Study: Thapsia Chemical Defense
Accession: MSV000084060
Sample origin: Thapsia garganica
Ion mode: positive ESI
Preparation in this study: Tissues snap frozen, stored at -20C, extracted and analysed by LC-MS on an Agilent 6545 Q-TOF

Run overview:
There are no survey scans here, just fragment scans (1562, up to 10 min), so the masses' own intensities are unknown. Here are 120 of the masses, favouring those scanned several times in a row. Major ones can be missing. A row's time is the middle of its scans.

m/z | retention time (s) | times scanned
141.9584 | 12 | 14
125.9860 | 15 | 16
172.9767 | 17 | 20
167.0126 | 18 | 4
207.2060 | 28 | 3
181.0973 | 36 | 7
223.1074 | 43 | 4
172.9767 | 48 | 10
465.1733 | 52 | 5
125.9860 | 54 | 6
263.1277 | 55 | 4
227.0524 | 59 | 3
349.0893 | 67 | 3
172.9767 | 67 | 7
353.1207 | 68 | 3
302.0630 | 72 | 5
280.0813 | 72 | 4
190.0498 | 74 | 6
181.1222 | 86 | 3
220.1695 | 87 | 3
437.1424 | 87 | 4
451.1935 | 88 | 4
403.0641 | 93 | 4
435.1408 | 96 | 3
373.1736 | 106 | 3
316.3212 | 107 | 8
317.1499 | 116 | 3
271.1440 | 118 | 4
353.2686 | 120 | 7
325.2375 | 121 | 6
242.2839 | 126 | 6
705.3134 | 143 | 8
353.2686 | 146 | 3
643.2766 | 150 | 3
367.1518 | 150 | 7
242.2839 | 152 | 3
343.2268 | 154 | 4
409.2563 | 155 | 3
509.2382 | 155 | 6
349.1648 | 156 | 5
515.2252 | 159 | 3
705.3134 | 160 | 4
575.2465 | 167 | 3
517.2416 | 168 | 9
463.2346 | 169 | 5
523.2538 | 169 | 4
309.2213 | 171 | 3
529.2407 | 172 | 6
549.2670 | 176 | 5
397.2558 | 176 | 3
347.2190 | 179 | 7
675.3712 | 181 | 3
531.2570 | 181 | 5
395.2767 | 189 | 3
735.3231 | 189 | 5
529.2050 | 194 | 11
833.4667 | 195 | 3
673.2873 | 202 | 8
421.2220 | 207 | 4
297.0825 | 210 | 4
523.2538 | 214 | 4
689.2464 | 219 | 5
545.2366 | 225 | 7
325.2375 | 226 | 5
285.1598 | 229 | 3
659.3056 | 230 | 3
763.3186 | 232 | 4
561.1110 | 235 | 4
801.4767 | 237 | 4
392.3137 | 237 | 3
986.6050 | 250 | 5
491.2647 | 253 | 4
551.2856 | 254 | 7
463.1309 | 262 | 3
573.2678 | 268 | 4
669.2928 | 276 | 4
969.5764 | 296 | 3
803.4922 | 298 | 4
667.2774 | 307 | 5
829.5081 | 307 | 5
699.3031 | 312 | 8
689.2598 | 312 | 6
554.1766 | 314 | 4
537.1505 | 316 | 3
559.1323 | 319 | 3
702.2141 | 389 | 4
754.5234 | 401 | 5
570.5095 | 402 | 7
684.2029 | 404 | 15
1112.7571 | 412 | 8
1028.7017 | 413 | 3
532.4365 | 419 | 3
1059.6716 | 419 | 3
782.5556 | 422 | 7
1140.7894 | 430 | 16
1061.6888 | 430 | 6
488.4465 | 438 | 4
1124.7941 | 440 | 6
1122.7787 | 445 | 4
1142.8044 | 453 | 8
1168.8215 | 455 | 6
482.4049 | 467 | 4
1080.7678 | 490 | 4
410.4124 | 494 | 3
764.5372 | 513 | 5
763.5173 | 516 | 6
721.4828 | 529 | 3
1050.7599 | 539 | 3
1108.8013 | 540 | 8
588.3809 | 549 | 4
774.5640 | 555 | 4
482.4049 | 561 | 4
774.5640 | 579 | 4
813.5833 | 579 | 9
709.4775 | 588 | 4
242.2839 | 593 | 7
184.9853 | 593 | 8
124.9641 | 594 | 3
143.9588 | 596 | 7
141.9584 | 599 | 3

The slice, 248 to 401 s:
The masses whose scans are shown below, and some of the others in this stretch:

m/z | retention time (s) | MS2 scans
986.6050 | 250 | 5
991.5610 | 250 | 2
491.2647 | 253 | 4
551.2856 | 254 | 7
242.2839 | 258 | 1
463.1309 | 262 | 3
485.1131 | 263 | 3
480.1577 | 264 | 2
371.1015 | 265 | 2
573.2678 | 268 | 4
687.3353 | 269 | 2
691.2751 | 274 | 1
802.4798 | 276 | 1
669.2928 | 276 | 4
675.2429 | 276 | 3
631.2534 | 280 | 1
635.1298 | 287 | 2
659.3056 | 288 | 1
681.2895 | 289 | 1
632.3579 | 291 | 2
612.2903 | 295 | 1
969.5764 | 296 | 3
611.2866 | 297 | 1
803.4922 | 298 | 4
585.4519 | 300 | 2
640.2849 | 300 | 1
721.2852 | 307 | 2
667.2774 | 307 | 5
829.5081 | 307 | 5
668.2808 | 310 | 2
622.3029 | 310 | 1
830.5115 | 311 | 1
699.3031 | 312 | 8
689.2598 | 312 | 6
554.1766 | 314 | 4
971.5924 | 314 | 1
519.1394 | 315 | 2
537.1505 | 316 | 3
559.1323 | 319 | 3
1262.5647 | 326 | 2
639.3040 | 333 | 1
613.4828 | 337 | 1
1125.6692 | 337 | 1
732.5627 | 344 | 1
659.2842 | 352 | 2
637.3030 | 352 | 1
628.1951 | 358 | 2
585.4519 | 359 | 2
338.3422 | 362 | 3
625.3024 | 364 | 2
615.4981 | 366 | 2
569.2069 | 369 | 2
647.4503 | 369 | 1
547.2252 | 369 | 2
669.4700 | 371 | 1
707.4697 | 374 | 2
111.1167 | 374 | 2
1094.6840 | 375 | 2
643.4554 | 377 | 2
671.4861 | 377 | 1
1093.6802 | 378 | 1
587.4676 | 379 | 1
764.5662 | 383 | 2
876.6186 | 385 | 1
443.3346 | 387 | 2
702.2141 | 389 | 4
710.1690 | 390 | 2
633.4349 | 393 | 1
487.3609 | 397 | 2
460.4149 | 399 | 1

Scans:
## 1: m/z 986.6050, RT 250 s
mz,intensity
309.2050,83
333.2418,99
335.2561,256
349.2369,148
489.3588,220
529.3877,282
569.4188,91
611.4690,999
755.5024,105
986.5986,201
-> No confident formula. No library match.

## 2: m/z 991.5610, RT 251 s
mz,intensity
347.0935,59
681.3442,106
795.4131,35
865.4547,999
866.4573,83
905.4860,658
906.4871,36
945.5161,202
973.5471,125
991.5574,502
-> Mass differences fit H2O to 973.5471, C2H6O to 945.5161. No confident formula. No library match.

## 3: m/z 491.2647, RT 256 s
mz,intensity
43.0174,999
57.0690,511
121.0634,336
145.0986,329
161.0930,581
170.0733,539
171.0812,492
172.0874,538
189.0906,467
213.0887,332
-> Composition C27H39O8+; not identified further. This scan alone may not settle the call. (p = 0.91).
Annotated peaks:
43.0174: C2H3O+
57.0690: C4H9+
121.0634: C8H9O+
170.0733: C12H10O+•
171.0812: C12H11O+
172.0874: C12H12O+•
189.0906: C12H13O2+

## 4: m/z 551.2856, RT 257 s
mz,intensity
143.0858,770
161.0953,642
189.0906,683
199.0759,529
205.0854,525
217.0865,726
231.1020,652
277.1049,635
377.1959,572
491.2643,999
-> Ion formula probably C29H43O10+. (p = 0.78).
Annotated peaks:
143.0858: C11H11+
161.0953: C11H13O+
189.0906: C12H13O2+
199.0759: C13H11O2+
205.0854: C12H13O3+
217.0865: C13H13O3+
231.1020: C14H15O3+
277.1049: C15H17O5+
377.1959: C21H29O6+
491.2643: C27H39O8+ (loss of C2H4O2)

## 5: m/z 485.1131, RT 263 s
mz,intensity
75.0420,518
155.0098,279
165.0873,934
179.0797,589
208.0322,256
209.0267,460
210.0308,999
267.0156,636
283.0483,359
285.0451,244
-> Ion formula probably C23H21F3N2NaO3S+. This ion alone may not settle the call. (p = 0.74).
Annotated peaks:
209.0267: C10H9O3S+

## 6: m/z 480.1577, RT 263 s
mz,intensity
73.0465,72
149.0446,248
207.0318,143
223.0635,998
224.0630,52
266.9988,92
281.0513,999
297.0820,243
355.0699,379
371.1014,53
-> No confident formula. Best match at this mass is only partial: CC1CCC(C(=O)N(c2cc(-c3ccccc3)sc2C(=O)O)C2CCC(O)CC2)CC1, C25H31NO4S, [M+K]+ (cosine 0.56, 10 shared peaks).

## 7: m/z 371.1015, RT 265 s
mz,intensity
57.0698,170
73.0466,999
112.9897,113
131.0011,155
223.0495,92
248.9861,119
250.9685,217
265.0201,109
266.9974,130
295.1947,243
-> Likely metal adduct ion. (p = 0.90)

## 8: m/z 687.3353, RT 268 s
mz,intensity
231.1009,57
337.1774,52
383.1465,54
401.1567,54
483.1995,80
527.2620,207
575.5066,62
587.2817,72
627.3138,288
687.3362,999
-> Tentatively CC=C(C)C(=O)OC1C(C)=C2C(C1OC(=O)CCCCCCC)C(C)(OC(C)=O)CC(OC(=O)C(C)CC)C1(O)C2OC(=O)C1(C)O or a related isomer (C35H52O12, [M+Na]+). (p = 0.51). Class: Carboxylic acids and derivatives.
Annotated peaks:
231.1009: C14H15O3+
483.1995: C25H32NaO8+
687.3362: C35H52NaO12+ (precursor)
Candidates for C35H52O12 [M+Na]+, with the chance of each:
0.22 CC=C(C)C(=O)OC1C(C)=C2C(C1OC(=O)CCCCCCC)C(C)(OC(C)=O)CC(OC(=O)C(C)CC)C1(O)C2OC(=O)C1(C)O
0.07 CC=C(C)C(=O)OC1C(C)=C2C(C1OC(=O)CCCC(C)CC)C(C)(OC(C)=O)CC(OC(=O)C(C)CC)C1(O)C2OC(=O)C1(C)O
0.03 CC=C(C)C(=O)OC1C(C)=C2C(C1OC(=O)CCCCC(C)C)C(C)(OC(C)=O)CC(OC(=O)C(C)CC)C1(O)C2OC(=O)C1(C)O
0.68 none of these

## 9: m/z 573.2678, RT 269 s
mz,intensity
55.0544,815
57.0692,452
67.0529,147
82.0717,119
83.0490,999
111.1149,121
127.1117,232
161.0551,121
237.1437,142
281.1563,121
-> Likely Neohelmanthicin B, CC=C(C)C(=O)OC(c1cc(OC)c2c(c1)OCO2)C(C)OC(=O)C(C)(O)C(C)OC(=O)CCCCCCC (C29H42O10, [M+Na]+). (p = 0.74).
Annotated peaks:
55.0544: C4H7+
57.0692: C4H9+
67.0529: C5H7+
83.0490: C5H7O+ from *C(=O)C(C)=CC
127.1117: C8H15O+ from *C(=O)CCCCCCC
Candidates for C29H42O10 [M+Na]+, with the chance of each:
0.74 Neohelmanthicin B, CC=C(C)C(=O)OC(c1cc(OC)c2c(c1)OCO2)C(C)OC(=O)C(C)(O)C(C)OC(=O)CCCCCCC
0.26 none of these

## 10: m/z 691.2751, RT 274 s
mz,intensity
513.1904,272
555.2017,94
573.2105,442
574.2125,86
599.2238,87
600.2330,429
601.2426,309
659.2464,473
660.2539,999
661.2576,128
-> Likely formula C37H40N4O8 ([M+Na]+, ion C37H40N4NaO8+). This ion alone may not settle the call. (p = 0.75).
Annotated peaks:
659.2464: C36H36N4NaO7+ (loss of CH4O)
660.2539: C36H37N4NaO7+•

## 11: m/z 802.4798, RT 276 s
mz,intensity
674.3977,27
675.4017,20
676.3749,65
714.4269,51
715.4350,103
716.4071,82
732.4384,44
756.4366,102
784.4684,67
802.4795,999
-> Mass differences fit H2O to 784.4684, C2H6O to 756.4366. No confident formula. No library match.

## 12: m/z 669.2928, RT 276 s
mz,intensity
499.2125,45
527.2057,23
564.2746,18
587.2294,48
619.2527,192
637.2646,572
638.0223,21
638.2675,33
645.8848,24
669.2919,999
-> Comes out with scan 10, and the two masses fit one molecule, C37H40N4O8, as [M+Na]+ there and [M+H]+ here. The ion is then C37H41N4O8+.
Annotated peaks:
499.2125: C31H31O6+
527.2057: C32H31O7+
587.2294: C35H31N4O5+
619.2527: C36H35N4O6+
637.2646: C36H37N4O7+ (loss of CH4O)
669.2919: C37H41N4O8+ (precursor)

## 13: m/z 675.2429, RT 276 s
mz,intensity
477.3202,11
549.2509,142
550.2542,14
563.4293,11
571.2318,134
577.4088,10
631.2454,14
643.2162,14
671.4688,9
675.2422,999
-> Likely formula C36H36N4O8 ([M+Na]+, ion C36H36N4NaO8+). This scan alone may not settle the call. (p = 0.77).
Annotated peaks:
549.2509: C33H33N4O4+
643.2162: C35H32N4NaO7+ (loss of CH4O)
675.2422: C36H36N4NaO8+ (precursor)

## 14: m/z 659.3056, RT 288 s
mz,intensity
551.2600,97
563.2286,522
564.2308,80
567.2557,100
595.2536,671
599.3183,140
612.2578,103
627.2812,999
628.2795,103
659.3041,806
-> Likely formula C36H42N4O8 ([M+H]+, ion C36H43N4O8+). (p = 0.93). Class: Tetrapyrroles and derivatives.
Annotated peaks:
563.2286: C33H31N4O5+
595.2536: C34H35N4O6+
627.2812: C35H39N4O7+ (loss of CH4O)
659.3041: C36H43N4O8+ (precursor)
Candidates for C36H42N4O8 [M+H]+, with the chance of each:
0.14 CCc1c(C)c2[nH]c1=Cc1[nH]c(c(C(=O)OC)c1C)C(CC(=O)OC)=C1NC(=Cc3[nH]c(c(C(=O)O)c3C)C=2)C(C)C1CCC(=O)OC
0.86 none of these

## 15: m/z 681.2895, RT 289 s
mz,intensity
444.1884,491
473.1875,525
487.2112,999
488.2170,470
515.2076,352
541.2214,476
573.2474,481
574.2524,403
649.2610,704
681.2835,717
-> Appears at about the same time as scan 14, and the two masses fit one molecule, C36H42N4O8, as [M+H]+ there and [M+Na]+ here. So this ion is probably C36H42N4NaO8+.
Annotated peaks:
649.2610: C35H38N4NaO7+ (loss of CH4O)
681.2835: C36H42N4NaO8+ (precursor)

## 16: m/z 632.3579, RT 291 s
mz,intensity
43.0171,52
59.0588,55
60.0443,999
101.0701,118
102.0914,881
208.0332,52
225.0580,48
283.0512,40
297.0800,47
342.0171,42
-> Low-mass fragments fit 101.0701 C4H9N2O+, 60.0443 C2H6NO+, 43.0171 C2H3O+. No confident formula. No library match.

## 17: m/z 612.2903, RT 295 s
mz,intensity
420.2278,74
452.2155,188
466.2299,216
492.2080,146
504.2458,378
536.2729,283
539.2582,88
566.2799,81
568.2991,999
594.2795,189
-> Ion formula probably C35H39N4O6+. The selected precursor is its M+1 isotope peak.

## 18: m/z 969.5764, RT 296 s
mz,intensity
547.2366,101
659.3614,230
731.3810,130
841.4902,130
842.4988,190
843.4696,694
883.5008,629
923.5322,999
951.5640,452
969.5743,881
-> Mass differences fit H2O to 951.5640, C2H6O to 923.5322. No confident formula. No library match.

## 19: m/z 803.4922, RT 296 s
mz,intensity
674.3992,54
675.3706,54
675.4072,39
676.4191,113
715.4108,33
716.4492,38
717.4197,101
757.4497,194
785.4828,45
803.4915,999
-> Mass differences fit H2O to 785.4828, C2H6O to 757.4497. No confident formula. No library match.

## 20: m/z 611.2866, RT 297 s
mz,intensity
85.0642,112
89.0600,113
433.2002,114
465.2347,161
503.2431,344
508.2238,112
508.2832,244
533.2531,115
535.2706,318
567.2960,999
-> Ion formula probably C35H39N4O6+. (p = 0.83).
Annotated peaks:
85.0642: C5H9O+
508.2238: C31H30N3O4+
533.2531: C33H33N4O3+ (loss of C2H6O3)
535.2706: C33H35N4O3+ (loss of C2H4O3)
567.2960: C34H39N4O4+ (loss of CO2)
Candidates for C35H38N4O6 [M+H]+, with the chance of each:
0.06 CCC1c2cc3[nH]c4c(c3C)C(=O)C(C(=O)O)c4c3nc(cc4[nH]c(cc(n2)C1C)c(C(C)=O)c4C)C(C)C3CCC(=O)OC
0.04 C=Cc1c(C)c2cc3nc(c(CC(=O)OC)c4nc(cc5[nH]c(cc1[nH]2)c(C)c5CC)C(C)=C4C(=O)O)C(CCC(=O)O)C3C
0.90 none of these

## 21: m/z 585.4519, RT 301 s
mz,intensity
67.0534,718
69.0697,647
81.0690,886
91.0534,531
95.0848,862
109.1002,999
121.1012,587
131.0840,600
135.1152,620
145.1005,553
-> Ion formula probably C37H61O5+.
Annotated peaks:
67.0534: C5H7+
69.0697: C5H9+
81.0690: C6H9+
91.0534: C7H7+
95.0848: C7H11+
109.1002: C8H13+
121.1012: C9H13+
145.1005: C11H13+

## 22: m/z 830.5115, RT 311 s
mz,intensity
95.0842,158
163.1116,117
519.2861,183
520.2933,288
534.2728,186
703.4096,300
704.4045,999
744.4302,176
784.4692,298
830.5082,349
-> Mass differences fit C2H6O to 784.4692. No confident formula. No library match.

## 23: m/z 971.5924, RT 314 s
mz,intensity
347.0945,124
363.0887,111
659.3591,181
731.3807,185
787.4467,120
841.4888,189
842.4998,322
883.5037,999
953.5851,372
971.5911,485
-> Mass differences fit H2O to 953.5851. No confident formula. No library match.

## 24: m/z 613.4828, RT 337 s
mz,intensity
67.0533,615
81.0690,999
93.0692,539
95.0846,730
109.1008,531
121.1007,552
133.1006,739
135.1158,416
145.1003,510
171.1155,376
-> Composition C39H65O5+; not identified further. (p = 1.00). Class: Glycerolipids.
Annotated peaks:
67.0533: C5H7+
81.0690: C6H9+
93.0692: C7H9+
95.0846: C7H11+
109.1008: C8H13+
121.1007: C9H13+
133.1006: C10H13+
135.1158: C10H15+
145.1003: C11H13+
171.1155: C13H15+

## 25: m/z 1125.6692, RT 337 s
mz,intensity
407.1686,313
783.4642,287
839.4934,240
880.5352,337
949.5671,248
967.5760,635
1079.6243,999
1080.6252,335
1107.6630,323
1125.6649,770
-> Mass differences fit H2O to 1107.6630, C2H6O to 1079.6243. No confident formula. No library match.

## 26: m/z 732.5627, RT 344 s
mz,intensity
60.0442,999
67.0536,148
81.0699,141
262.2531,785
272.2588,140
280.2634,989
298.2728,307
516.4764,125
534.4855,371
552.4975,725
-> Likely formula C40H77NO10 ([M+H]+, ion C40H78NO10+). (p = 0.95). Class: Sphingolipids.
Annotated peaks:
60.0442: C2H6NO+
67.0536: C5H7+
81.0699: C6H9+
262.2531: C18H32N+
272.2588: C16H34NO2+
280.2634: C18H34NO+
298.2728: C18H36NO2+
534.4855: C34H64NO3+
552.4975: C34H66NO4+

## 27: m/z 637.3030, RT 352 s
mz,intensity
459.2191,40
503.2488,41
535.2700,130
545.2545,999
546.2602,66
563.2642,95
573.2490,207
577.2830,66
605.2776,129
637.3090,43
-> Likely formula C37H40N4O6 ([M+H]+, ion C37H41N4O6+). (p = 0.95). Class: Tetrapyrroles and derivatives.
Annotated peaks:
535.2700: C33H35N4O3+
545.2545: C34H33N4O3+ (loss of C3H8O3)
563.2642: C34H35N4O4+ (loss of C3H6O2)
573.2490: C35H33N4O4+
577.2830: C35H37N4O4+ (loss of C2H4O2)
605.2776: C36H37N4O5+ (loss of CH4O)
Candidates for C37H40N4O6 [M+H]+, with the chance of each:
0.26 C=Cc1c(C)c2cc3nc(c(CC(=O)OC)c4nc(cc5[nH]c(cc1[nH]2)c(C)c5CC)C(C)=C4C(=O)OC)C(=CCC(=O)OC)C3C
0.03 C=Cc1c(C)c2cc3nc(c(CCC(=O)OC)c4nc(cc5[nH]c(cc1[nH]2)c(C)c5CC)C(C)=C4C(=O)OC)C(CCC(=O)O)=C3C
0.71 none of these

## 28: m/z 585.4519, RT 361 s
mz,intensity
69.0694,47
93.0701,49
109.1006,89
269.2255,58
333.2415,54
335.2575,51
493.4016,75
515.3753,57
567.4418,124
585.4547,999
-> Ion formula probably C37H61O5+. (p = 0.87).
Annotated peaks:
69.0694: C5H9+
93.0701: C7H9+
109.1006: C8H13+
269.2255: C20H29+
333.2415: C21H33O3+
335.2575: C21H35O3+
493.4016: C34H53O2+ (loss of C3H8O3)
515.3753: C32H51O5+ (loss of C5H10)
567.4418: C37H59O4+ (loss of H2O)
585.4547: C37H61O5+ (precursor)

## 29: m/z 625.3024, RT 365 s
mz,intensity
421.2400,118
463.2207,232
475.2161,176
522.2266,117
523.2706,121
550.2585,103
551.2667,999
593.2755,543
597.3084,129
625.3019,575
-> Likely formula C36H40N4O6 ([M+H]+, ion C36H41N4O6+). (p = 0.94). Class: Tetrapyrroles and derivatives.
Annotated peaks:
421.2400: C28H29N4+
463.2207: C27H31N2O5+
475.2161: C35H27N2+
522.2266: C33H32NO5+
523.2706: C32H35N4O3+
550.2585: C35H36NO5+ (loss of CH5N3O)
551.2667: C33H35N4O4+ (loss of C3H6O2)
593.2755: C35H37N4O5+ (loss of CH4O)
597.3084: C35H41N4O5+ (loss of CO)
625.3019: C36H41N4O6+ (precursor)
Candidates for C36H40N4O6 [M+H]+, with the chance of each:
0.08 CCC1c2cc3[nH]c4c(c3C)C(=O)C(C(=O)OC)c4c3nc(cc4[nH]c(cc(n2)C1C)c(C(C)=O)c4C)C(C)C3CCC(=O)OC
0.04 COC(=O)CCC1=C(C)c2cc3[nH]c(cc3C)cc3[nH]c(cc4nc(cc1n2)C(CCC(=O)OC)=C4C)c(CCC(=O)OC)c3C
0.88 none of these

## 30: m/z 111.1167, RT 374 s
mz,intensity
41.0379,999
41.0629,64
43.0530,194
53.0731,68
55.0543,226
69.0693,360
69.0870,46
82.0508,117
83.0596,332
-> Composition C8H15+; not identified further. (p = 1.00).
Annotated peaks:
41.0379: C3H5+ (loss of C5H10)
43.0530: C3H7+ (loss of C5H8)
55.0543: C4H7+ (loss of C4H8)
69.0693: C5H9+ (loss of C3H6)

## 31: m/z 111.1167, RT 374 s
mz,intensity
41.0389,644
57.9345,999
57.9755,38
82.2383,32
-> Composition C8H15+; not identified further. Some main peaks are unassigned, so the spectrum may be mixed.

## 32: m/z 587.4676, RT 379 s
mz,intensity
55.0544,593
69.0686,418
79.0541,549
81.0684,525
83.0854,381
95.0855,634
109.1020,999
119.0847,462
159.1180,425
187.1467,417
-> Ion formula probably C37H63O5+. (p = 0.84).
Annotated peaks:
55.0544: C4H7+
69.0686: C5H9+
79.0541: C6H7+
83.0854: C6H11+
95.0855: C7H11+
109.1020: C8H13+
119.0847: C9H11+
187.1467: C14H19+

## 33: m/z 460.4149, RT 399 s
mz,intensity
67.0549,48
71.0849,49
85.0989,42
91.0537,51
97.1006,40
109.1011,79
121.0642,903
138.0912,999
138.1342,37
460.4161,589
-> Formula C30H53NO2, ion [M+H]+. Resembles N-Docosanoyltyramine (CCCCCCCCCCCCCCCCCCCCCC(=O)NCCc1ccc(O)cc1) but not peak for peak; possibly an isomer. Chain isomers are possible. Compound class: Benzenoids / Phenols.
Annotated peaks:
71.0849: C5H11+
91.0537: C7H7+
109.1011: C8H13+
121.0642: C8H9O+
138.0912: C8H12NO+
460.4161: C30H54NO2+ (precursor)

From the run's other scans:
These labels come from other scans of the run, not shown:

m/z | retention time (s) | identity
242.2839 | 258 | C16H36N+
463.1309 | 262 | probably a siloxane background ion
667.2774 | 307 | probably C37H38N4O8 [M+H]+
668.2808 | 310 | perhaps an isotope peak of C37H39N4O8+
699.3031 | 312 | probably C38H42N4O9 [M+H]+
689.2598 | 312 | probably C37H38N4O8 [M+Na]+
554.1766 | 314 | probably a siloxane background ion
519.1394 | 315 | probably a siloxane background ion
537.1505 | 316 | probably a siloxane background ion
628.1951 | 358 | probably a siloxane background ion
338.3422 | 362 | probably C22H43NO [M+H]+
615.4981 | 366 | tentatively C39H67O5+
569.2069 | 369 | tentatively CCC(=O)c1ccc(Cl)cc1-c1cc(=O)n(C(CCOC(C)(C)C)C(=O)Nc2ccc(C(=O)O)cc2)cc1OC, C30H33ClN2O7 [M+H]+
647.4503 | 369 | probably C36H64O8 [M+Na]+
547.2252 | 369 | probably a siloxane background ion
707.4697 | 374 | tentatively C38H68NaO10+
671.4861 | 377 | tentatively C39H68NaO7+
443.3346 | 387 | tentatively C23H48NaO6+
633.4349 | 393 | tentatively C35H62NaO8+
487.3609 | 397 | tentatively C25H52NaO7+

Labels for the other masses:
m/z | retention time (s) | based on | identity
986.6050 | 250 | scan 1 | unknown
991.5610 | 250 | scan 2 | unknown
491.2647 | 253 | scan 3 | probably C27H39O8+
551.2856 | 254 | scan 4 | tentatively C29H43O10+
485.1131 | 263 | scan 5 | tentatively C23H21F3N2NaO3S+
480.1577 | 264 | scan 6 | unknown
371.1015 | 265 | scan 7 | probably a metal adduct ion
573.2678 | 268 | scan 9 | likely Neohelmanthicin B, C29H42O10 [M+Na]+
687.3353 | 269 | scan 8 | tentatively CC=C(C)C(=O)OC1C(C)=C2C(C1OC(=O)CCCCCCC)C(C)(OC(C)=O)CC(OC(=O)C(C)CC)C1(O)C2OC(=O)C1(C)O or an isomer, C35H52O12 [M+Na]+
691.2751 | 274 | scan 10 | probably C37H40N4O8 [M+Na]+
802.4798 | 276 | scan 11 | unknown
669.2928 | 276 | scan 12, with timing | probably [M+H]+ of the molecule that gives 691.2751 (C37H40N4O8)
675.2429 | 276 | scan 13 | probably C36H36N4O8 [M+Na]+
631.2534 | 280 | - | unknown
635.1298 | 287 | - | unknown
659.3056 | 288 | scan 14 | probably C36H42N4O8 [M+H]+
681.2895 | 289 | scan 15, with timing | probably [M+Na]+ of the molecule that gives 659.3056 (C36H42N4O8)
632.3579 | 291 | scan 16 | unknown
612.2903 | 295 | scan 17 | perhaps an isotope peak of C35H39N4O6+
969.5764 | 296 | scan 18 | unknown
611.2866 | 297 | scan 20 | tentatively C35H39N4O6+
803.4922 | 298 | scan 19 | unknown
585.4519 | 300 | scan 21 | tentatively C37H61O5+
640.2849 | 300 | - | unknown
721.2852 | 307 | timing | probably [M+Na]+ of the molecule that gives 699.3031 (C38H42N4O9)
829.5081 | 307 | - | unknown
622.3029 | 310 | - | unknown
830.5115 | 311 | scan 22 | unknown
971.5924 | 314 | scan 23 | unknown
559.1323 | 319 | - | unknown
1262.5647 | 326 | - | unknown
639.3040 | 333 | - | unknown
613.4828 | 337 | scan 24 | C39H65O5+
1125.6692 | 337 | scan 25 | unknown
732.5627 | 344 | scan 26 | probably C40H77NO10 [M+H]+
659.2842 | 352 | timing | probably [M+Na]+ of the molecule that gives 637.3030 (C37H40N4O6)
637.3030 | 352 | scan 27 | probably C37H40N4O6 [M+H]+
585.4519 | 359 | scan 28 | tentatively C37H61O5+
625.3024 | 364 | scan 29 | probably C36H40N4O6 [M+H]+
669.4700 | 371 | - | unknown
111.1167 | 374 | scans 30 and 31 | C8H15+
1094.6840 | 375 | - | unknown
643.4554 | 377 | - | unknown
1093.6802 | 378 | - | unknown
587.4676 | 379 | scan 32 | tentatively C37H63O5+
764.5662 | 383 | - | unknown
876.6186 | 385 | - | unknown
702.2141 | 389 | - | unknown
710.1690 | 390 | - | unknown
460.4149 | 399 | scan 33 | tentatively N-Docosanoyltyramine or an isomer, C30H53NO2 [M+H]+

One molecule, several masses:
- At 274 s, 2 masses probably come from one molecule, C37H40N4O8: 691.2751 [M+Na]+ and 669.2928 [M+H]+.
- At 288 s, 2 masses probably come from one molecule, C36H42N4O8: 659.3056 [M+H]+ and 681.2895 [M+Na]+.
- At 312 s, 2 masses probably come from one molecule, C38H42N4O9: 699.3031 [M+H]+ and 721.2852 [M+Na]+.
- At 352 s, 2 masses probably come from one molecule, C37H40N4O6: 637.3030 [M+H]+ and 659.2842 [M+Na]+.